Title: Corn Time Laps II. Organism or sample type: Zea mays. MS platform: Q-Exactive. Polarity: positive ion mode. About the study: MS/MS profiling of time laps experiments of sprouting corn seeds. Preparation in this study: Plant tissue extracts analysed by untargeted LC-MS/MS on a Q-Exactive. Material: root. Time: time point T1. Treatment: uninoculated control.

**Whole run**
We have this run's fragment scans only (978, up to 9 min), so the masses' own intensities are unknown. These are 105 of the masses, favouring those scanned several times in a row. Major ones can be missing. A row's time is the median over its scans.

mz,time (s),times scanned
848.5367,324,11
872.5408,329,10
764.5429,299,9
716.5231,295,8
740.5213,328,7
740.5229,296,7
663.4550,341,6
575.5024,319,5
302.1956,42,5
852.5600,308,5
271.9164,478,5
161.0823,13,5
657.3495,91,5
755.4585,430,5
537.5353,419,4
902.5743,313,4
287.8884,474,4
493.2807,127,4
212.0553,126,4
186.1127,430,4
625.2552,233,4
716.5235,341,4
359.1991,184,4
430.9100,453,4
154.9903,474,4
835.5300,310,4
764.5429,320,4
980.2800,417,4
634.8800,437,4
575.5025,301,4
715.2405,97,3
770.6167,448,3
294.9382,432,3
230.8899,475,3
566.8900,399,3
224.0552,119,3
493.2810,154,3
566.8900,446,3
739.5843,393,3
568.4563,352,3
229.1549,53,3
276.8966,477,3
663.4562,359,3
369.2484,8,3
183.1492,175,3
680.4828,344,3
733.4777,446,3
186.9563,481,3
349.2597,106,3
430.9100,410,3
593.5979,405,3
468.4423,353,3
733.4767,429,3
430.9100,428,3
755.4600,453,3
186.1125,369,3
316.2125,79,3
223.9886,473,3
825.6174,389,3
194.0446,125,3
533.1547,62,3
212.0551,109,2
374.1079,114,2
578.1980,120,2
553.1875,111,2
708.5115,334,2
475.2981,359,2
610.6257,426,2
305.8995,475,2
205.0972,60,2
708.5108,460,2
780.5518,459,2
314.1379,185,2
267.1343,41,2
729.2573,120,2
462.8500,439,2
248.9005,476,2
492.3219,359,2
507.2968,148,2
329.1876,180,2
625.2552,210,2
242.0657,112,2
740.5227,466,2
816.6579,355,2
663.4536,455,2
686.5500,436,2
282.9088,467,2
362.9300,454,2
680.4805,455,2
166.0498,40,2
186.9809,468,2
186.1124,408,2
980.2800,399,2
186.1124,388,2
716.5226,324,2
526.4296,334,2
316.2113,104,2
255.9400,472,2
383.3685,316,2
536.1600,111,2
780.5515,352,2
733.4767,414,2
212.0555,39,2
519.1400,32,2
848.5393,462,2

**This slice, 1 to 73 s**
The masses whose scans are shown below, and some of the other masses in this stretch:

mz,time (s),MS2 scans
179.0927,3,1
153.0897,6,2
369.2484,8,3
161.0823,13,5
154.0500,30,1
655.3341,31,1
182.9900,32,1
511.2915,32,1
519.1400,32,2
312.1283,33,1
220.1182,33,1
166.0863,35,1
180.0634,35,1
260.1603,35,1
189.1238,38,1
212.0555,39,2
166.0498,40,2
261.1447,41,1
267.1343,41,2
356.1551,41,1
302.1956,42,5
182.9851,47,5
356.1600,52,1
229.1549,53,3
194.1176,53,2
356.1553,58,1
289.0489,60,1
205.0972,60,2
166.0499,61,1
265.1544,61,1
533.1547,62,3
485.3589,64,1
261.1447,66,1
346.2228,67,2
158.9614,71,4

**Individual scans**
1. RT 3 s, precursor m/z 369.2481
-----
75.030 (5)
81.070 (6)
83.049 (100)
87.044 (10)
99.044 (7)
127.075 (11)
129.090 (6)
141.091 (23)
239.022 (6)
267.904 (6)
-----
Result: C17H37O8+; most likely C17H36O8 as [M+H]+. No structure assigned.
Assigned peaks: 141.091 C8H13O2+; 129.090 C7H13O2+; 127.075 C7H11O2+; 99.044 C5H7O2+; 87.044 C4H7O2+; 83.049 C5H7O+; 81.070 C6H9+

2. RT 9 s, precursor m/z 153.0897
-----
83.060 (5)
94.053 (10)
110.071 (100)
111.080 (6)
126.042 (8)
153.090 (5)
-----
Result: Fragments with one fitting formula: 110.071 C5H8N3+, 83.060 C4H7N2+. No formula scored well. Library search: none.

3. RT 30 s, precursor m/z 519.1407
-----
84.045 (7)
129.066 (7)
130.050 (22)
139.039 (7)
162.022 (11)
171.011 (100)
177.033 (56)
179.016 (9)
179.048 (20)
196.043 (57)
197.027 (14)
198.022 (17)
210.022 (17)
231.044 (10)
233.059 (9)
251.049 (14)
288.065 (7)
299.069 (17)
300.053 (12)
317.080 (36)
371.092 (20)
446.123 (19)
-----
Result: C19H27N4O11S+; most likely C19H26N4O11S as [M+H]+. No structure assigned.
Assigned peaks: 446.123 C17H24N3O9S+; 371.092 C15H19N2O7S+; 317.080 C12H17N2O6S+; 300.053 C12H14NO6S+; 299.069 C12H15N2O5S+; 210.022 C9H8NO3S+; 198.022 C8H8NO3S+; 197.027 C9H9O3S+; 196.043 C9H10NO2S+; 179.016 C9H7O2S+; 171.011 C7H7O3S+; 162.022 C5H8NO3S+; 139.039 C7H7O3+; 130.050 C5H8NO3+; 129.066 C5H9N2O2+; 84.045 C4H6NO+

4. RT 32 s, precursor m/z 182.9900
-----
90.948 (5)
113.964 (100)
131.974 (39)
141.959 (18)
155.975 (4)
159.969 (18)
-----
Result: Reads as inorganic or metal-containing ion.

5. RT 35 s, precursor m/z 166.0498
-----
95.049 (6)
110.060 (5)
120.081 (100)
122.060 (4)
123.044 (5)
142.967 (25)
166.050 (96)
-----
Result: Composition C8H8NO3+; not identified further. A better scan would help confirm this. Much of the strong signal is not assigned to this ion.

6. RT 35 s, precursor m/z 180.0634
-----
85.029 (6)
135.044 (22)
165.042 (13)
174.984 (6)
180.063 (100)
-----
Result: Composition C7H11NNaO3+; not identified further. This ion alone may not settle the call.

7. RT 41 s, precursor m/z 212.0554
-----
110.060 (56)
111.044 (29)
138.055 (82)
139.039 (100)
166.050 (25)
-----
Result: Likely DIMBOA, COc1ccc2c(c1)OC(O)C(=O)N2O (C9H9NO5, [M+H]+).
Chance of each structure for C9H9NO5 [M+H]+: 74% DIMBOA, COc1ccc2c(c1)OC(O)C(=O)N2O; 3% 2,5-dihydroxy-7-methoxy-4H-1,4-benzoxazin-3-one, COc1cc(O)c2c(c1)OC(O)C(=O)N2; 23% none of these
Assigned peaks: 166.050 C8H8NO3+; 139.039 C7H7O3+; 138.055 C7H8NO2+; 111.044 C6H7O2+; 110.060 C6H8NO+

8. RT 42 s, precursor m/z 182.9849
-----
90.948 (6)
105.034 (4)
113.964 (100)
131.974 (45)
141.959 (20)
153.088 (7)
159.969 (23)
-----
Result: Reads as inorganic or metal-containing ion.

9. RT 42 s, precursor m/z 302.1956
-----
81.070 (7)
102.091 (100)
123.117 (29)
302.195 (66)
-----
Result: [M+H]+ of C15H27NO5; best candidate, uncertain: CC1(C)CC(OC(=O)CCC(=O)O)CC(C)(C)N1CCO.
Chance of each structure for C15H27NO5 [M+H]+: 55% CC1(C)CC(OC(=O)CCC(=O)O)CC(C)(C)N1CCO; 7% CC1(C)CC(O)CC(C)(C)N1CCOC(=O)CCC(=O)O; 3% CCON1C(C)(C)CC(OC(=O)CCC(=O)O)CC1(C)C; 35% none of these
Assigned peaks: 302.195 C15H28NO5+ precursor; 123.117 C9H15+; 102.091 C5H12NO+; 81.070 C6H9+

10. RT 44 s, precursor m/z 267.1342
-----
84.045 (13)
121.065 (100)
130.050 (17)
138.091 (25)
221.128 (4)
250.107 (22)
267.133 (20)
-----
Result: Likely gamma-glutamyltyramine, NC(CCC(=O)NCCc1ccc(O)cc1)C(=O)O (C13H18N2O4, [M+H]+). Class: Carboxylic acids and derivatives.
Chance of each structure for C13H18N2O4 [M+H]+: 72% gamma-glutamyltyramine, NC(CCC(=O)NCCc1ccc(O)cc1)C(=O)O; 3% NC(=O)CCC(NCCc1ccc(O)cc1)C(=O)O; 25% none of these
Assigned peaks: 267.133 C13H19N2O4+ precursor; 250.107 C13H16NO4+; 221.128 C12H17N2O2+; 138.091 C8H12NO+ from *NCCc1ccc(O)cc1; 130.050 C5H8NO3+ from *C(=O)CCC(N)C(=O)O; 121.065 C8H9O+ from *CCc1ccc(O)cc1; 84.045 C4H6NO+

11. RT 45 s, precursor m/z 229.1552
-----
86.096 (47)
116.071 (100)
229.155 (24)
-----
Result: [M+H]+ of C11H20N2O3; a weak lead is H-Ile-Pro-OH, CCC(C)C(N)C(=O)N1CCCC1C(=O)O or something close to it. Class: Carboxylic acids and derivatives.
Chance of each structure for C11H20N2O3 [M+H]+: 37% H-Ile-Pro-OH, CCC(C)C(N)C(=O)N1CCCC1C(=O)O; 6% Leucylproline, CC(C)CC(N)C(=O)N1CCCC1C(=O)O; 57% none of these
Assigned peaks: 229.155 C11H21N2O3+ precursor; 116.071 C5H10NO2+; 86.096 C5H12N+

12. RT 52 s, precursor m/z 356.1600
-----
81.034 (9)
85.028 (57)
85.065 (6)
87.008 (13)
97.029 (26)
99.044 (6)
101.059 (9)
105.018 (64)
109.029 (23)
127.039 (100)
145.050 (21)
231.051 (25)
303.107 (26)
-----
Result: Fragments with one fitting formula: 109.029 C6H5O2+, 105.018 C3H5O4+, 99.044 C5H7O2+, 97.029 C5H5O2+, 87.008 C3H3O3+, 85.065 C5H9O+, 85.028 C4H5O2+, 81.034 C5H5O+. No formula scored well. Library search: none.

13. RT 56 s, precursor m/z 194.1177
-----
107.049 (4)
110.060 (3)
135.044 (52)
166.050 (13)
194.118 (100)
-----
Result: Composition C11H16NO2+; not identified further.
Assigned peaks: 194.118 C11H16NO2+ precursor; 135.044 C8H7O2+; 110.060 C6H8NO+; 107.049 C7H7O+

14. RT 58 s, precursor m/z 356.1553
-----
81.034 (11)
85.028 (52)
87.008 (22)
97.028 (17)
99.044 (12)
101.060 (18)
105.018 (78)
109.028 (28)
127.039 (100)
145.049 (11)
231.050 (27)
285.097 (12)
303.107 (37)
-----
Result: C13H26NO10+; most likely C13H22O10 as [M+NH4]+. No structure assigned.
Assigned peaks: 303.107 C13H19O8+; 285.097 C13H17O7+; 145.049 C6H9O4+; 127.039 C6H7O3+; 109.028 C6H5O2+; 105.018 C3H5O4+; 101.060 C5H9O2+; 99.044 C5H7O2+; 97.028 C5H5O2+; 87.008 C3H3O3+; 85.028 C4H5O2+; 81.034 C5H5O+

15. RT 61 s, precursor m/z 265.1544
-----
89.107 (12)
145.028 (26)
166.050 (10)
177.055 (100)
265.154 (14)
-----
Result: [M+H]+ of C14H20N2O3: Feruloylputrescine, COc1cc(C=CC(=O)NCCCCN)ccc1O. Class: Cinnamic acids and derivatives.
Chance of each structure for C14H20N2O3 [M+H]+: 97% Feruloylputrescine, COc1cc(C=CC(=O)NCCCCN)ccc1O; 3% none of these
Assigned peaks: 265.154 C14H21N2O3+ precursor; 177.055 C10H9O3+ feruloyl acylium; 166.050 C8H8NO3+; 145.028 C9H5O2+; 89.107 C4H13N2+ from *NCCCCN

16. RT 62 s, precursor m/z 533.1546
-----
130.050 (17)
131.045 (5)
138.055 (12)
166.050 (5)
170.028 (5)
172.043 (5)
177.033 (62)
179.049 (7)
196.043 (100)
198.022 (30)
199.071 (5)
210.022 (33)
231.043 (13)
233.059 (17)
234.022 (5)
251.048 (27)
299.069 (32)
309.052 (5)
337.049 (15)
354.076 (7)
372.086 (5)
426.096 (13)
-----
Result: C20H29N4O11S+; most likely C20H28N4O11S as [M+H]+. No structure assigned. Class: Carboxylic acids and derivatives.
Assigned peaks: 426.096 C17H20N3O8S+; 372.086 C14H18N3O7S+; 354.076 C14H16N3O6S+; 337.049 C14H13N2O6S+; 299.069 C12H15N2O5S+; 234.022 C11H8NO3S+; 210.022 C9H8NO3S+; 199.071 C8H11N2O4+; 198.022 C8H8NO3S+; 196.043 C9H10NO2S+; 172.043 C7H10NO2S+; 166.050 C8H8NO3+; 138.055 C7H8NO2+; 131.045 C4H7N2O3+; 130.050 C5H8NO3+

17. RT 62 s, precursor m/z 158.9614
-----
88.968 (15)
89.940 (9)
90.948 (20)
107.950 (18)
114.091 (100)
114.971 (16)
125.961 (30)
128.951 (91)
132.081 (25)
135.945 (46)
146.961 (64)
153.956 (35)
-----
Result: Reads as salt cluster ion.

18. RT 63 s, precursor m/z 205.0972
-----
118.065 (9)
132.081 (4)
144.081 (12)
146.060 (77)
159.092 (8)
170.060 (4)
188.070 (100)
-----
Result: Level 2: Tryptophan | C11H12N2O2 | [M+H]+ | NC(Cc1c[nH]c2ccccc12)C(=O)O The spectrum does not separate it from O=C(O)CNCc1c[nH]c2ccccc12. (Indoles and derivatives).
Assigned peaks: 188.070 C11H10NO2+; 170.060 C11H8NO+; 159.092 C10H11N2+; 146.060 C9H8NO+; 144.081 C10H10N+; 132.081 C9H10N+; 118.065 C8H8N+

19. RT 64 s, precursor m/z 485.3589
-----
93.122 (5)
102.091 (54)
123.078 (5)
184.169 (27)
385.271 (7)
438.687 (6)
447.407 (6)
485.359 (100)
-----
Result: C26H49N2O6+; most likely C26H48N2O6 as [M+H]+. No structure assigned.
Chance of each structure for C26H48N2O6 [M+H]+: 49% CC1(C)CC(OC(=O)CCC(=O)OC2CC(C)(C)N(CCO)C(C)(C)C2)CC(C)(C)N1CCO; 5% CCON1C(C)(C)CC(OC(=O)CCC(=O)OC2CC(C)(C)N(OCC)C(C)(C)C2)CC1(C)C; 46% none of these
Assigned peaks: 485.359 C26H49N2O6+ precursor; 385.271 C20H37N2O5+; 184.169 C11H22NO+; 102.091 C5H12NO+

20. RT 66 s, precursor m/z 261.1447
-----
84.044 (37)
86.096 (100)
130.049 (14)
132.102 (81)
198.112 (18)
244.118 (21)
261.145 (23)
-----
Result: Putatively gamma-Glutamylleucine (C11H20N2O5, [M+H]+): CC(C)CC(NC(=O)CCC(N)C(=O)O)C(=O)O A positional isomer or stereoisomer could give the same spectrum. Class: Carboxylic acids and derivatives.
Assigned peaks: 261.145 C11H21N2O5+ precursor; 244.118 C11H18NO5+; 198.112 C10H16NO3+; 132.102 C6H14NO2+; 130.049 C5H8NO3+; 86.096 C5H12N+; 84.044 C4H6NO+

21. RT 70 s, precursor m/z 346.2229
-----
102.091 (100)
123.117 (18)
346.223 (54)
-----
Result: C17H32NO6+; most likely C17H31NO6 as [M+H]+. No structure assigned.
Chance of each structure for C17H31NO6 [M+H]+: 16% CC1(C)CC(OC(=O)CCC(=O)OCCO)CC(C)(C)N1CCO (in silico); 5% CC1(C)CC(OCCOC(=O)CCC(=O)O)CC(C)(C)N1CCO (in silico); 79% none of these
Assigned peaks: 346.223 C17H32NO6+ precursor; 123.117 C9H15+; 102.091 C5H12NO+

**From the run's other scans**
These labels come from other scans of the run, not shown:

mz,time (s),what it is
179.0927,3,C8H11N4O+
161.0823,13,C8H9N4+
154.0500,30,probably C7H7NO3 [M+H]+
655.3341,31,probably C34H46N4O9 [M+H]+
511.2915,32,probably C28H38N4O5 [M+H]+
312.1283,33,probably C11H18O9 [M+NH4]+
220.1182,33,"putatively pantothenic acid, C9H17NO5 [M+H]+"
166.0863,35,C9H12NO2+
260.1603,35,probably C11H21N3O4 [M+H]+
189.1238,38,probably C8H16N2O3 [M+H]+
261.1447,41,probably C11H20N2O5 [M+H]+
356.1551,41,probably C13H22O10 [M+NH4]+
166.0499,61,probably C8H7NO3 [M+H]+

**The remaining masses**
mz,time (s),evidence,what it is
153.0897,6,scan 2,unknown
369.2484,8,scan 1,probably C17H36O8 [M+H]+
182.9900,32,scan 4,probably an inorganic or metal-containing ion
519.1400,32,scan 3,probably C19H26N4O11S [M+H]+
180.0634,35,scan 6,probably C7H11NNaO3+
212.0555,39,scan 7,"likely DIMBOA, C9H9NO5 [M+H]+"
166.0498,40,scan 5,probably C8H8NO3+ (the spectrum may be mixed)
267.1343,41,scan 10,"likely gamma-glutamyltyramine, C13H18N2O4 [M+H]+"
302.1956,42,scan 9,"tentatively CC1(C)CC(OC(=O)CCC(=O)O)CC(C)(C)N1CCO, C15H27NO5 [M+H]+, usually a lab contaminant"
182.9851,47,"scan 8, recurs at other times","probably an inorganic or metal-containing ion (perhaps background, or a peak's tail)"
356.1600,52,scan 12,unknown
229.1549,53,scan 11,"tentatively H-Ile-Pro-OH or an isomer, C11H20N2O3 [M+H]+"
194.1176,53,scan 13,C11H16NO2+
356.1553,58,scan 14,probably C13H22O10 [M+NH4]+
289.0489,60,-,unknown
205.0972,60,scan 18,"putatively Tryptophan or an isomer, C11H12N2O2 [M+H]+"
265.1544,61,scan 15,"Feruloylputrescine, C14H20N2O3 [M+H]+"
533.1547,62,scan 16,probably C20H28N4O11S [M+H]+
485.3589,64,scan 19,probably C26H48N2O6 [M+H]+
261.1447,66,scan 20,"putatively gamma-Glutamylleucine or an isomer, C11H20N2O5 [M+H]+"
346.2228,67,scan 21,probably C17H31NO6 [M+H]+
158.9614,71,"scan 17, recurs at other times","probably a salt cluster ion (perhaps background, or a peak's tail)"